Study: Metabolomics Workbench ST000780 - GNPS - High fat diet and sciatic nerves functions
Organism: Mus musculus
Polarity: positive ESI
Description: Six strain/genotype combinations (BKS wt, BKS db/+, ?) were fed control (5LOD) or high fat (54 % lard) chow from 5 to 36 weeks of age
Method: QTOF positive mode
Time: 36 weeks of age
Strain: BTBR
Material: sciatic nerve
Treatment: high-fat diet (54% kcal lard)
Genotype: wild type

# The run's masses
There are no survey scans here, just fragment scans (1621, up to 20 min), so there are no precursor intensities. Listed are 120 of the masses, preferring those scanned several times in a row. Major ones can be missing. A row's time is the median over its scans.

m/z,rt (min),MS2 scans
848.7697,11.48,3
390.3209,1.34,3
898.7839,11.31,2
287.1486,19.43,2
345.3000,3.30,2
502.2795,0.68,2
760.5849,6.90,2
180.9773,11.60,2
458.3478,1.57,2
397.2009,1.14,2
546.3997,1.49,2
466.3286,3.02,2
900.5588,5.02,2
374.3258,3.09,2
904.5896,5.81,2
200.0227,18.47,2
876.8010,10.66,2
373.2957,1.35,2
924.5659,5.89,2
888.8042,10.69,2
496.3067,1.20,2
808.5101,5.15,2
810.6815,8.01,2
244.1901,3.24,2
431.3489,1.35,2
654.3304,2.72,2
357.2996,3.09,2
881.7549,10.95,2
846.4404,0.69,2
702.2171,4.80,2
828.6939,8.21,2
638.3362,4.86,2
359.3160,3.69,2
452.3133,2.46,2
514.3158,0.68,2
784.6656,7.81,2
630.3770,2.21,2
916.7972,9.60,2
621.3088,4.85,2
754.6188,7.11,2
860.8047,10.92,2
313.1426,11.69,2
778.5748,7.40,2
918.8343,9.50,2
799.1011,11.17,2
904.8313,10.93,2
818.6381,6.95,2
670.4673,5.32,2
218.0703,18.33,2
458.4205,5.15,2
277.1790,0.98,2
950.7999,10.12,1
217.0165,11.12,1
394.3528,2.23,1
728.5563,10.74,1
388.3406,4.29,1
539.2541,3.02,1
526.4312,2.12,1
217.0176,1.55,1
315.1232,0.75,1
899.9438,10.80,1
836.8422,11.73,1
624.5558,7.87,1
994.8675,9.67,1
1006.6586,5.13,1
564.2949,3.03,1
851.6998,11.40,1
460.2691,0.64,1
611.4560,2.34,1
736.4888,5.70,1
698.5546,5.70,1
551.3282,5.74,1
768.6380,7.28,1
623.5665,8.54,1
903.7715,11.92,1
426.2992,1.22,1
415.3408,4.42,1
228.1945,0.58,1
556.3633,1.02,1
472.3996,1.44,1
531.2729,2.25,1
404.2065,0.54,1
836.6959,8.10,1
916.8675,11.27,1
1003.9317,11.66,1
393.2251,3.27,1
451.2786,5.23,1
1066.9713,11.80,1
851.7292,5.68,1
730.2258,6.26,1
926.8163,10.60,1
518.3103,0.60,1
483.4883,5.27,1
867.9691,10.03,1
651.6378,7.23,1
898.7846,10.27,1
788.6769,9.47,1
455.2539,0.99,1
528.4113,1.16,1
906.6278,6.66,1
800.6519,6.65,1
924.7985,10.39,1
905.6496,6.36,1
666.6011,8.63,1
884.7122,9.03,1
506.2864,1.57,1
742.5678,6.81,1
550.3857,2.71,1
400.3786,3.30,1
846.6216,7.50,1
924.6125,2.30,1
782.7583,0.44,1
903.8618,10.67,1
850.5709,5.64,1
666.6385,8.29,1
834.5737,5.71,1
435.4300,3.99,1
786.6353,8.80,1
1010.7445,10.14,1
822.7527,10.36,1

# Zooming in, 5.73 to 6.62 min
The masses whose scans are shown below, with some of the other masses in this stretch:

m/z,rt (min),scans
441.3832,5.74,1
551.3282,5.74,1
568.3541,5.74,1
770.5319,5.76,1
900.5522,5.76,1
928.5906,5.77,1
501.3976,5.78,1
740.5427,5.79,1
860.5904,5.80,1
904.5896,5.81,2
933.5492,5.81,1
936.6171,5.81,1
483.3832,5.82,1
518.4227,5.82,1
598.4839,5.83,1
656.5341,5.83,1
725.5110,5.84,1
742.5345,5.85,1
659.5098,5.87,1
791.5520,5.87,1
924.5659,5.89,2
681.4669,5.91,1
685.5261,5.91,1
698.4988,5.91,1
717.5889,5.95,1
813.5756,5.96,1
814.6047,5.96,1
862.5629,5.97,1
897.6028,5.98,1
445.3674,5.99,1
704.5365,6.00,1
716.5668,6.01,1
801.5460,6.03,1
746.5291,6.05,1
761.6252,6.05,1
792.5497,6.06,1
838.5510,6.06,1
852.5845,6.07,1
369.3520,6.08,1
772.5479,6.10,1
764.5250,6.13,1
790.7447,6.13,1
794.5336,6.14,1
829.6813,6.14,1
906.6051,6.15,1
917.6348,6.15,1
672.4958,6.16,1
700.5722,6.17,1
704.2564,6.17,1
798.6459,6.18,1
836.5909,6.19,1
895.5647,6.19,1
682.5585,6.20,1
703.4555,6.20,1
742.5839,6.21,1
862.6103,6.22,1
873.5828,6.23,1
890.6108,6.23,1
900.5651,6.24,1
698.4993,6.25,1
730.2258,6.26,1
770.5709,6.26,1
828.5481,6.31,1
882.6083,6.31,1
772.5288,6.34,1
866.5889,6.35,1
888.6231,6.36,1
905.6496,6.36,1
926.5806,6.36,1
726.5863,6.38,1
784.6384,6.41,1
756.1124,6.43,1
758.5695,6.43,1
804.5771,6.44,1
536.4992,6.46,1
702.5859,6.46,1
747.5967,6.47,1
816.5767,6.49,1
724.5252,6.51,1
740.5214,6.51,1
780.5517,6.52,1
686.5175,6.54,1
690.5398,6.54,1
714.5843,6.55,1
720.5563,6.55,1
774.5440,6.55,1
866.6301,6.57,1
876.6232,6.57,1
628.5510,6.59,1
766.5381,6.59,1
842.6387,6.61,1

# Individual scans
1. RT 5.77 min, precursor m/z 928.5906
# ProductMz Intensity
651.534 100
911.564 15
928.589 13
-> A weak lead: PI 40:6, C49H83O13P, [M+NH4]+.
Peak assignments:
- 911.564 C49H84O13P+ (loss of NH3)
- 928.589 precursor

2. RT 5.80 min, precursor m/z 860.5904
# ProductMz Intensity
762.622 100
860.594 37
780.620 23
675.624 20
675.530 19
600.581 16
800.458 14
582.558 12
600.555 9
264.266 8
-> Likely the lipid SHexCer 40:3;O2 (C46H85NO11S, [M+H]+).
Peak assignments:
- 600.581 C41H76O2+•
- 762.622 C46H84NO7+ (loss of H2O4S)
- 860.594 precursor

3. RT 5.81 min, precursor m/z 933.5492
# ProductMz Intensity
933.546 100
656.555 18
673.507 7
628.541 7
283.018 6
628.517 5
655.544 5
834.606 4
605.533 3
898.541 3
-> Comes out with scan 1, and the two masses fit one molecule, C49H83O13P, as [M+NH4]+ there and [M+Na]+ here. The ion is then C49H83NaO13P+.

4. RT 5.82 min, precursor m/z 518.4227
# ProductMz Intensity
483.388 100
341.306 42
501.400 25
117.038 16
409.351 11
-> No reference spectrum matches. Tentative formulas, best first: C29H60NO4S+, score 0.49. Neutral losses: H2O + NH3 to 483.388.

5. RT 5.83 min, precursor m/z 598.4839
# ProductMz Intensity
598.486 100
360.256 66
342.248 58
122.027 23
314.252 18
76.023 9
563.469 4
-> Ion formula probably C35H68NO4S+.
Peak assignments:
- 122.027 C3H8NO2S+
- 314.252 C18H36NOS+
- 342.248 C19H36NO2S+
- 360.256 C19H38NO3S+
- 598.486 precursor
Possible structures for C35H67NO4S [M+H]+ (probability):
- 2-[di(hexadecanoyl)amino]-3-sulfanylpropanoic acid, CCCCCCCCCCCCCCCC(=O)N(C(=O)CCCCCCCCCCCCCCC)C(CS)C(=O)O 0.24
- 2-(hexadecanoylamino)-3-hexadecanoylsulfanylpropanoic acid, CCCCCCCCCCCCCCCC(=O)NC(CSC(=O)CCCCCCCCCCCCCCC)C(=O)O 0.13
- other 0.63

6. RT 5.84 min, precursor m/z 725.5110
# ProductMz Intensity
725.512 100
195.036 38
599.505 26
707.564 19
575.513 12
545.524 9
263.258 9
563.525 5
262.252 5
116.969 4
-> Likely formula C41H73O8P ([M+H]+, ion C41H74O8P+).
Peak assignments:
- 599.505 C39H67O4+
- 725.512 precursor
Possible structures for C41H73O8P [M+H]+ (probability):
- CCCCCC=CCC=CCC=CCC=CCCCC(=O)OC(COC(=O)CCCCCCCCCCCCCCC)COP(=O)(O)OCC 0.46
- CCCCCC=CCC=CCCCCCCCC(=O)OCC(COP(=O)(O)OCC)OC(=O)CCCCCCCC=CCC=CCCCCC 0.11
- other 0.43

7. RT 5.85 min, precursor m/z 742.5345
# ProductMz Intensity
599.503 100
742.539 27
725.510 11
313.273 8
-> Elutes with scan 6, and together they fit one molecule, C41H73O8P, as [M+H]+ there and [M+NH4]+ here. [M+NH4]+ of C41H73O8P; a weak lead is CCCCCC=CCC=CCC=CCC=CCCCC(=O)OC(COC(=O)CCCCCCCCCCCCCCC)COP(=O)(O)OCC or something close to it.
Peak assignments:
- 313.273 C19H37O3+
- 599.503 C39H67O4+
- 725.510 C41H74O8P+ (loss of NH3)
- 742.539 precursor

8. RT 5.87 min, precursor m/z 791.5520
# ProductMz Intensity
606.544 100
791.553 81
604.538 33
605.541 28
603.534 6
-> Ion formula probably C44H81NaO8P+. This ion alone may not settle the call.

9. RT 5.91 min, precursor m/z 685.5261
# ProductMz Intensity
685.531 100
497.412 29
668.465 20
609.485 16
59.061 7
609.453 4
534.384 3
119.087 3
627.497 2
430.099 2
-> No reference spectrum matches. Formula: undetermined. Fragments with one fitting formula: 119.087 C9H11+, 59.061 C2H7N2+.

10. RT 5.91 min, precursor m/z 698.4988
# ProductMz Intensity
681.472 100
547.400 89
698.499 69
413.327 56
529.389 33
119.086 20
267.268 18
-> Ion formula probably C42H68NO7+.
Peak assignments:
- 119.086 C9H11+
- 267.268 C18H35O+
- 413.327 C24H45O5+
- 529.389 C33H53O5+
- 547.400 C33H55O6+
- 681.472 C42H65O7+ (loss of NH3)
- 698.499 precursor
Possible structures for C42H64O7 [M+NH4]+ (probability):
- CCCCCCCCCCCCCCCCCC(=O)OCC(O)C1OC(c2ccc(C)c(C)c2)OC2COC(c3ccc(C)c(C)c3)OC21 0.23
- other 0.77

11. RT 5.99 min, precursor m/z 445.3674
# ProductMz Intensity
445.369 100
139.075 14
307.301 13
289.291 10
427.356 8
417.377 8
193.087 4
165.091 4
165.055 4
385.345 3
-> Composition C29H49O3+; not identified further.
Peak assignments:
- 139.075 C8H11O2+
- 165.055 C9H9O3+
- 165.091 C10H13O2+
- 193.087 C11H13O3+
- 289.291 C21H37+
- 307.301 C21H39O+
- 385.345 C27H45O+ (loss of C2H4O2)
- 427.356 C29H47O2+ (loss of H2O)
- 445.369 precursor

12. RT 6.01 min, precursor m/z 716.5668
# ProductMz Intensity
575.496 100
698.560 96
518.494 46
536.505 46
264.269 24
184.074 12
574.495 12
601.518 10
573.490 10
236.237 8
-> Composition C40H78NO9+; not identified further.
Peak assignments:
- 236.237 C16H30N+
- 264.269 C18H34N+
- 518.494 C34H64NO2+
- 536.505 C34H66NO3+
- 573.490 C37H65O4+
- 574.495 C37H66O4+•
- 601.518 C39H69O4+
- 698.560 C40H76NO8+ (loss of H2O)

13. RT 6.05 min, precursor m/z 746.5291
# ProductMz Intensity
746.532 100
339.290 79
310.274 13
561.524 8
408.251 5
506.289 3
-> A weak lead: PS O-34:2, C40H76NO9P, [M+H]+.
Peak assignments:
- 310.274 C19H36NO2+
- 339.290 C21H39O3+
- 408.251 C19H39NO6P+
- 506.289 C24H45NO8P+
- 561.524 C37H69O3+
- 746.532 precursor

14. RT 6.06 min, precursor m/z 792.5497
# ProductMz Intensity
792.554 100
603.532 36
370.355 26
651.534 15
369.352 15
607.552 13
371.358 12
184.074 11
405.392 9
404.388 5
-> Composition C45H79NO8P+; not identified further.
Peak assignments:
- 184.074 C5H15NO4P+
- 369.352 C27H45+
- 404.388 C27H50NO+
- 603.532 C39H71O4+
- 792.554 precursor

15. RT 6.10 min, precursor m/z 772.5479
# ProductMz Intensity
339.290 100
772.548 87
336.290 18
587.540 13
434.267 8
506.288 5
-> A weak lead: PS O-36:3, C42H78NO9P, [M+H]+.
Peak assignments:
- 336.290 C21H38NO2+
- 339.290 C21H39O3+
- 434.267 C21H41NO6P+
- 506.288 C24H45NO8P+
- 587.540 C39H71O3+
- 772.548 precursor

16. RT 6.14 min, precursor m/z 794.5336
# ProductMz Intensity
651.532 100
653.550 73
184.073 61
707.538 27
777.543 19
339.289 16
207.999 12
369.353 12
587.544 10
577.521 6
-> Elutes with scan 15, and together they fit one molecule, C42H78NO9P, as [M+H]+ there and [M+Na]+ here. Likely the lipid PS O-36:3 (C42H78NO9P, [M+Na]+). This ion alone may not settle the call.
Peak assignments:
- 207.999 C3H8NNaO6P+
- 369.353 C27H45+
- 587.544 C39H71O3+

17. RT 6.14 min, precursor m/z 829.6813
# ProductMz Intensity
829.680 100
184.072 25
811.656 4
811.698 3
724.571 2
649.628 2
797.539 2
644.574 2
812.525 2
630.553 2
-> Ion formula probably C47H94N2O7P+.
Peak assignments:
- 644.574 C38H79NO4P+
- 829.680 precursor

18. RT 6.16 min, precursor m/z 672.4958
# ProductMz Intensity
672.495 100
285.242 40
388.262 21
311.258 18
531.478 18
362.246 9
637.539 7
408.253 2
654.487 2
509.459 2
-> A weak lead: PE O-32:3, C37H70NO7P, [M+H]+.
Peak assignments:
- 285.242 C17H33O3+
- 311.258 C19H35O3+
- 362.246 C18H37NO4P+
- 388.262 C20H39NO4P+
- 408.253 C19H39NO6P+
- 509.459 C32H61O4+
- 531.478 C35H63O3+
- 654.487 C37H69NO6P+ (loss of H2O)
- 672.495 precursor

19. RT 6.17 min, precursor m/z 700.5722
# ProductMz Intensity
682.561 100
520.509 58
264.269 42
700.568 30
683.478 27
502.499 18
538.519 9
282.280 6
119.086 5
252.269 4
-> Lipid: HexCer 18:1;O2/16:0 (C40H77NO8, [M+H]+).
Peak assignments:
- 119.086 C9H11+
- 252.269 C17H34N+
- 264.269 C18H34N+
- 282.280 C18H36NO+
- 502.499 C34H64NO+
- 520.509 C34H66NO2+
- 538.519 C34H68NO3+
- 682.561 C40H76NO7+ (loss of H2O)
- 700.568 precursor

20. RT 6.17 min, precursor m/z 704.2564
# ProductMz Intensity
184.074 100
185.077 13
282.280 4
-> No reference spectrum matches. Tentative formulas, best first: C38H39N3NaO9+, score 0.50. If right, neutral C38H39N3O9, [M+Na]+.

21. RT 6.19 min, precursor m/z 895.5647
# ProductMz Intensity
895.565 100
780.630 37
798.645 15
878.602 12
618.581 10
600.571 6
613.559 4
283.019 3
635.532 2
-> Ion formula probably C47H85NaO12P+.

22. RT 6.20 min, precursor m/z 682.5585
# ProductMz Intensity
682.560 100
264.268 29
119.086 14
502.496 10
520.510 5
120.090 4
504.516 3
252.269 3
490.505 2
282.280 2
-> Appears at about the same time as scan 19, and together they fit one molecule, C40H77NO8, as [M+H]+ there and [M+H-H2O]+ here. So this ion is probably C40H76NO7+.
Peak assignments:
- 119.086 C9H11+
- 252.269 C17H34N+
- 264.268 C18H34N+
- 282.280 C18H36NO+
- 502.496 C34H64NO+
- 504.516 C34H66NO+
- 520.510 C34H66NO2+
- 682.560 precursor

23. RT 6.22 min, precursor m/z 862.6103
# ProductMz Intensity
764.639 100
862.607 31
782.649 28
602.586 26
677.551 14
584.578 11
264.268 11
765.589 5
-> [M+H]+ of SHexCer 40:2;O2, C46H87NO11S.
Peak assignments:
- 264.268 C18H34N+
- 602.586 C40H76NO2+
- 764.639 C46H86NO7+ (loss of H2O4S)
- 782.649 C46H88NO8+ (loss of SO3)
- 862.607 precursor

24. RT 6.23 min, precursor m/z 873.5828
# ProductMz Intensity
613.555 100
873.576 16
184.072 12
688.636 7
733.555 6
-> Ion formula probably C47H86O12P+. This ion alone may not settle the call.
Peak assignments:
- 613.555 C41H73O3+
- 733.555 C44H78O6P+

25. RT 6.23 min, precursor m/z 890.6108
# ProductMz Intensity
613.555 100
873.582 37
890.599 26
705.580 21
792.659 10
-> A weak lead: PI O-38:4, C47H85O12P, [M+NH4]+. A better scan would help confirm this.
Peak assignments:
- 613.555 C41H73O3+
- 705.580 C40H82O7P+
- 873.582 C47H86O12P+ (loss of NH3)

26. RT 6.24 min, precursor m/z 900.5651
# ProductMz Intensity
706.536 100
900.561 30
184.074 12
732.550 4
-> Appears at about the same time as scan 23, and the two masses fit one molecule, C46H87NO11S, as [M+H]+ there and [M+K]+ here. A weak lead: SHexCer 40:2;O2, C46H87NO11S, [M+K]+. This ion alone may not settle the call.

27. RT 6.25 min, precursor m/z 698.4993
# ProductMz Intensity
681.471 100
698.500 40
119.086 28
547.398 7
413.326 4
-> Ion formula probably C42H68NO7+.
Peak assignments:
- 119.086 C9H11+
- 413.326 C24H45O5+
- 547.398 C33H55O6+
- 681.471 C42H65O7+ (loss of NH3)
- 698.500 precursor
Possible structures for C42H64O7 [M+NH4]+ (probability):
- CCCCCCCCCCCCCCCCCC(=O)OCC(O)C1OC(c2ccc(C)c(C)c2)OC2COC(c3ccc(C)c(C)c3)OC21 0.14
- other 0.86

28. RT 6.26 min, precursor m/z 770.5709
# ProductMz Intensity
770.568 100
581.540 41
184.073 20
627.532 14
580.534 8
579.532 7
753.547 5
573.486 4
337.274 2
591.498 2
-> Ion formula probably C43H81NO8P+. A better scan would help confirm this.
Peak assignments:
- 184.073 C5H15NO4P+
- 337.274 C21H37O3+
- 573.486 C37H65O4+
- 580.534 C36H70NO4+
- 591.498 C37H67O5+
- 753.547 C43H78O8P+ (loss of NH3)
- 770.568 precursor

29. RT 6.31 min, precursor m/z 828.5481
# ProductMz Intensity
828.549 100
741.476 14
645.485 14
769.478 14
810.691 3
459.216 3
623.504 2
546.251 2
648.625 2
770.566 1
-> Likely formula C46H80NO8P ([M+Na]+, ion C46H80NNaO8P+).
Peak assignments:
- 741.476 C41H69NNaO7P+•
- 769.478 C43H71NaO8P+ (loss of C3H9N)
- 828.549 precursor

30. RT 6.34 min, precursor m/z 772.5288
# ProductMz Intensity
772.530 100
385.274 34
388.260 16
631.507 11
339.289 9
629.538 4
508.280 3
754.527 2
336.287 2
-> Likely the lipid PE O-40:9 (C45H74NO7P, [M+H]+).
Peak assignments:
- 339.289 C21H39O3+
- 388.260 C20H39NO4P+
- 508.280 C27H43NO6P+
- 772.530 precursor

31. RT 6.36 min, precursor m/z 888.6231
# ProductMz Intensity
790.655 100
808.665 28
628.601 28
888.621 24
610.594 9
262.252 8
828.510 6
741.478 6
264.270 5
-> A weak lead: SHexCer 42:3;O2, C48H89NO11S, [M+H]+.
Peak assignments:
- 262.252 C18H32N+
- 264.270 C18H34N+
- 790.655 C48H88NO7+ (loss of H2O4S)
- 808.665 C48H90NO8+ (loss of SO3)
- 888.621 precursor

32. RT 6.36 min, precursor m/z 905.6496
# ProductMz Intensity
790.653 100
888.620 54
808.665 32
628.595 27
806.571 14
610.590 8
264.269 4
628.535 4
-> Appears at about the same time as scan 31, and together they fit one molecule, C48H89NO11S, as [M+H]+ there and [M+NH4]+ here. A weak lead: SHexCer 42:3;O2, C48H89NO11S, [M+NH4]+.
Peak assignments:
- 264.269 C18H34N+
- 628.535 C37H74NO4S+
- 808.665 C48H90NO8+ (loss of H3NO3S)
- 888.620 C48H90NO11S+ (loss of NH3)

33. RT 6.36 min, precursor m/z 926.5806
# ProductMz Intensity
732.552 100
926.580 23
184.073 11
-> Elutes with scan 31, and together they fit one molecule, C48H89NO11S, as [M+H]+ there and [M+K]+ here. A weak lead: SHexCer 42:3;O2, C48H89NO11S, [M+K]+. This ion alone may not settle the call.

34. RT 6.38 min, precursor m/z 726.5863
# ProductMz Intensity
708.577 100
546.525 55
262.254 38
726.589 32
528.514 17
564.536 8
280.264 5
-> A weak lead: HexCer 36:2;O2, C42H79NO8, [M+H]+.
Peak assignments:
- 262.254 C18H32N+
- 280.264 C18H34NO+
- 528.514 C36H66NO+
- 546.525 C36H68NO2+
- 564.536 C36H70NO3+
- 708.577 C42H78NO7+ (loss of H2O)
- 726.589 precursor

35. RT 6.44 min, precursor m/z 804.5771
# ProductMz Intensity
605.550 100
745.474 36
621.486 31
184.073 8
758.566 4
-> Ion formula probably C43H83NO10P+. A better scan would help confirm this.
Peak assignments:
- 184.073 C5H15NO4P+
- 605.550 C39H73O4+
- 758.566 C42H81NO8P+ (loss of CH2O2)

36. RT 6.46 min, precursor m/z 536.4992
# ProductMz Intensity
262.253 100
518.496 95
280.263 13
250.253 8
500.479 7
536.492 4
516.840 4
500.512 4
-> Likely formula C34H65NO3 ([M+H]+, ion C34H66NO3+).
Peak assignments:
- 250.253 C17H32N+
- 262.253 C18H32N+
- 280.263 C18H34NO+
- 518.496 C34H64NO2+ (loss of H2O)

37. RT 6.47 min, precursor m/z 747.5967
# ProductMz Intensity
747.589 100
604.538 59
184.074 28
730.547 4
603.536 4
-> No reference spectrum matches. Tentative formulas, best first: C41H84N2O7P+, score 0.17.

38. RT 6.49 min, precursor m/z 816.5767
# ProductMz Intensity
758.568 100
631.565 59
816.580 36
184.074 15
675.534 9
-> Likely the lipid PS 38:2 (C44H82NO10P, [M+H]+). A better scan would help confirm this.
Peak assignments:
- 184.074 C5H15NO4P+
- 631.565 C41H75O4+
- 675.534 C38H76O7P+
- 758.568 C42H81NO8P+ (loss of C2H2O2)
- 816.580 precursor

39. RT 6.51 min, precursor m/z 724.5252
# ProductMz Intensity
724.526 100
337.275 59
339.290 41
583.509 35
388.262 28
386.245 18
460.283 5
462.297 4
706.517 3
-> A weak lead: PE O-36:5, C41H74NO7P, [M+H]+.
Peak assignments:
- 337.275 C21H37O3+
- 339.290 C21H39O3+
- 386.245 C20H37NO4P+
- 460.283 C23H43NO6P+
- 462.297 C23H45NO6P+
- 583.509 C39H67O3+
- 706.517 C41H73NO6P+ (loss of H2O)
- 724.526 precursor

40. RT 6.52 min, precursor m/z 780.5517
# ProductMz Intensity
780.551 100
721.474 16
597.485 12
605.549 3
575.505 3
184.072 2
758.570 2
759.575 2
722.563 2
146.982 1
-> Likely the lipid PC 34:2 (C42H80NO8P, [M+Na]+). This ion alone may not settle the call.
Peak assignments:
- 146.982 C2H5NaO4P+
- 721.474 C39H71NaO8P+ (loss of C3H9N)
- 780.551 precursor

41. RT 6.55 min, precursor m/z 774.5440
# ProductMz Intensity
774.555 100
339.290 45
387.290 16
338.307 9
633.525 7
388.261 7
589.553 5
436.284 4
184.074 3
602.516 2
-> Composition C45H77NO7P+; not identified further. A better scan would help confirm this.
Peak assignments:
- 184.074 C5H15NO4P+
- 338.307 C21H40NO2+
- 339.290 C21H39O3+
- 387.290 C25H39O3+
- 388.261 C20H39NO4P+
- 589.553 C39H73O3+
- 602.516 C38H68NO4+
- 633.525 C43H69O3+

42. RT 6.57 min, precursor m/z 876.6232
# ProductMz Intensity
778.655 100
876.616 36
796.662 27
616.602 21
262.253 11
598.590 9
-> A weak lead: SHexCer 41:2;O2, C47H89NO11S, [M+H]+.
Peak assignments:
- 262.253 C18H32N+
- 616.602 C41H78NO2+
- 778.655 C47H88NO7+ (loss of H2O4S)
- 796.662 C47H90NO8+ (loss of SO3)
- 876.616 precursor

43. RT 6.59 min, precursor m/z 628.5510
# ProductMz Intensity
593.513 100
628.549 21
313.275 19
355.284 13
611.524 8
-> Ion formula probably C37H74NO6+.
Peak assignments:
- 313.275 C19H37O3+
- 355.284 C21H39O4+
- 593.513 C37H69O5+ (loss of H2O + NH3)
- 611.524 C37H71O6+ (loss of NH3)
- 628.549 precursor

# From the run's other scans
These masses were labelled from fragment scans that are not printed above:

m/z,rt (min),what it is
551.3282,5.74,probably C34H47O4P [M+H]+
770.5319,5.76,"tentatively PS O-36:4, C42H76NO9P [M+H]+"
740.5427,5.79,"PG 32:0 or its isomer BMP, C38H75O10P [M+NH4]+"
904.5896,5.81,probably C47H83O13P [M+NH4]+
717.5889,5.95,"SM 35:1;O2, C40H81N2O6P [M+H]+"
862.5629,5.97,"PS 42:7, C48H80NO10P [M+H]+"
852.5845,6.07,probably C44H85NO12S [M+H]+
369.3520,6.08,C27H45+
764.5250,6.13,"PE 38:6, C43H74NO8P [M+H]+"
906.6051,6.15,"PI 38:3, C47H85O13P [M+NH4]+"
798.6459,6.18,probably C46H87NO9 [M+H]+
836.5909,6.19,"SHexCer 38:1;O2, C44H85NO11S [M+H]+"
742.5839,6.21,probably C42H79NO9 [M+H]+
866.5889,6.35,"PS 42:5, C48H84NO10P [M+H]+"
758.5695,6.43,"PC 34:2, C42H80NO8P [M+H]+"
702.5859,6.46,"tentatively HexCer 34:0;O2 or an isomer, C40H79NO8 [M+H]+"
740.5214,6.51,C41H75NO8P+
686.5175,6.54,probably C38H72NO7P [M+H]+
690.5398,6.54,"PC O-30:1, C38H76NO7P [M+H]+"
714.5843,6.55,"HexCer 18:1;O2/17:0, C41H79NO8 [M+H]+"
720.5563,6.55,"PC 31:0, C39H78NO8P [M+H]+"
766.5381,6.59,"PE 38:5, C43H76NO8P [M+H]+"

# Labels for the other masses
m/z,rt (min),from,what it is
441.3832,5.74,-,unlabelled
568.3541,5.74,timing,probably [M+NH4]+ of the molecule that gives 551.3282 (C34H47O4P)
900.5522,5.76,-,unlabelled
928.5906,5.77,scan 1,"tentatively PI 40:6, C49H83O13P [M+NH4]+"
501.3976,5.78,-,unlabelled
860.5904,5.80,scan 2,"likely SHexCer 40:3;O2, C46H85NO11S [M+H]+"
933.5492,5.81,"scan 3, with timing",probably [M+Na]+ of the molecule that gives 928.5906 (tentatively PI 40:6)
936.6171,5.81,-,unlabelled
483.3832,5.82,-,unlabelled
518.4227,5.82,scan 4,unlabelled
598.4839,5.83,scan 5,tentatively C35H68NO4S+
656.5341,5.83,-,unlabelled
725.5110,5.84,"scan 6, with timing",probably [M+H]+ of the molecule that gives 742.5345 (C41H73O8P)
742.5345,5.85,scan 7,"tentatively CCCCCC=CCC=CCC=CCC=CCCCC(=O)OC(COC(=O)CCCCCCCCCCCCCCC)COP(=O)(O)OCC or an isomer, C41H73O8P [M+NH4]+"
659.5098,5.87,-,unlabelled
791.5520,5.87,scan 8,tentatively C44H81NaO8P+
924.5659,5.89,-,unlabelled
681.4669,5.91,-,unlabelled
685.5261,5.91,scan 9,unlabelled
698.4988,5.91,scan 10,tentatively C42H68NO7+
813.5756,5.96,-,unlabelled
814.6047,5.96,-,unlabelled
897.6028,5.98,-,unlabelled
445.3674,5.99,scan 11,C29H49O3+
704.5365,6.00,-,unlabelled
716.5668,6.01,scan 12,C40H78NO9+
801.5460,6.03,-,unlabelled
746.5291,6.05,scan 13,"tentatively PS O-34:2, C40H76NO9P [M+H]+"
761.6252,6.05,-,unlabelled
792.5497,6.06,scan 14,C45H79NO8P+
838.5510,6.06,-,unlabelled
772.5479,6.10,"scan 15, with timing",probably [M+H]+ of the molecule that gives 794.5336 (likely PS O-36:3)
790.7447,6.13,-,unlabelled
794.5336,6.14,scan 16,"likely PS O-36:3, C42H78NO9P [M+Na]+"
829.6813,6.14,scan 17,tentatively C47H94N2O7P+
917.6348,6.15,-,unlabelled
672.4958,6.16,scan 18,"tentatively PE O-32:3, C37H70NO7P [M+H]+"
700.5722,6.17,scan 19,"HexCer 18:1;O2/16:0, C40H77NO8 [M+H]+"
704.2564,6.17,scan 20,unlabelled
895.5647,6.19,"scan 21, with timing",probably [M+Na]+ of the molecule that gives 890.6108 (tentatively PI O-38:4)
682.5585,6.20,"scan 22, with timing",probably [M+H-H2O]+ of the molecule that gives 700.5722 (HexCer 18:1;O2/16:0)
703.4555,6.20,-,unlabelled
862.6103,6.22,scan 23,"SHexCer 40:2;O2, C46H87NO11S [M+H]+"
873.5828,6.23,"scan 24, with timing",probably [M+H]+ of the molecule that gives 890.6108 (tentatively PI O-38:4)
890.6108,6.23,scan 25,"tentatively PI O-38:4, C47H85O12P [M+NH4]+"
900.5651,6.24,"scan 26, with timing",probably [M+K]+ of the molecule that gives 862.6103 (SHexCer 40:2;O2)
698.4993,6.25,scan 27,tentatively C42H68NO7+
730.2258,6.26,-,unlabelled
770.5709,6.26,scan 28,tentatively C43H81NO8P+
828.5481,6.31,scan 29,probably C46H80NO8P [M+Na]+
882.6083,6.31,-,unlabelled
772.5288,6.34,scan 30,"likely PE O-40:9, C45H74NO7P [M+H]+"
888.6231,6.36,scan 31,"tentatively SHexCer 42:3;O2, C48H89NO11S [M+H]+"
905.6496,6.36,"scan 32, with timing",probably [M+NH4]+ of the molecule that gives 888.6231 (tentatively SHexCer 42:3;O2)
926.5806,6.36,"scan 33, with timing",probably [M+K]+ of the molecule that gives 888.6231 (tentatively SHexCer 42:3;O2)
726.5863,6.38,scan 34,"tentatively HexCer 36:2;O2, C42H79NO8 [M+H]+"
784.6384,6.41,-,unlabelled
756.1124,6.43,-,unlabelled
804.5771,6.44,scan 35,tentatively C43H83NO10P+
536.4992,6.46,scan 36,probably C34H65NO3 [M+H]+
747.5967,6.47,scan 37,unlabelled
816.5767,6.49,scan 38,"likely PS 38:2, C44H82NO10P [M+H]+"
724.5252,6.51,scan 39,"tentatively PE O-36:5, C41H74NO7P [M+H]+"
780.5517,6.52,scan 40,"likely PC 34:2, C42H80NO8P [M+Na]+"
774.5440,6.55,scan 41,probably C45H77NO7P+
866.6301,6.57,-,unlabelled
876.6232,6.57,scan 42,"tentatively SHexCer 41:2;O2, C47H89NO11S [M+H]+"
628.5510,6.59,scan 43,tentatively C37H74NO6+
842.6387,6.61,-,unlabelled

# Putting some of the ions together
- At 5.74 min, 2 masses probably come from one molecule, C34H47O4P: 551.3282 [M+H]+ and 568.3541 [M+NH4]+.
- At 5.77 min, 2 masses probably come from one molecule, tentatively PI 40:6 (C49H83O13P): 928.5906 [M+NH4]+ and 933.5492 [M+Na]+.
- At 5.85 min, 2 masses probably come from one molecule, tentatively CCCCCC=CCC=CCC=CCC=CCCCC(=O)OC(COC(=O)CCCCCCCCCCCCCCC)COP(=O)(O)OCC or an isomer (C41H73O8P): 742.5345 [M+NH4]+ and 725.5110 [M+H]+.
- At 6.14 min, 2 masses probably come from one molecule, likely PS O-36:3 (C42H78NO9P): 794.5336 [M+Na]+ and 772.5479 [M+H]+.
- At 6.17 min, 2 masses probably come from one molecule, HexCer 18:1;O2/16:0 (C40H77NO8): 700.5722 [M+H]+ and 682.5585 [M+H-H2O]+.
- At 6.22 min, 2 masses probably come from one molecule, SHexCer 40:2;O2 (C46H87NO11S): 862.6103 [M+H]+ and 900.5651 [M+K]+.
- At 6.23 min, 3 masses probably come from one molecule, tentatively PI O-38:4 (C47H85O12P): 890.6108 [M+NH4]+, 873.5828 [M+H]+ and 895.5647 [M+Na]+.
- At 6.36 min, 3 masses probably come from one molecule, tentatively SHexCer 42:3;O2 (C48H89NO11S): 888.6231 [M+H]+, 905.6496 [M+NH4]+ and 926.5806 [M+K]+.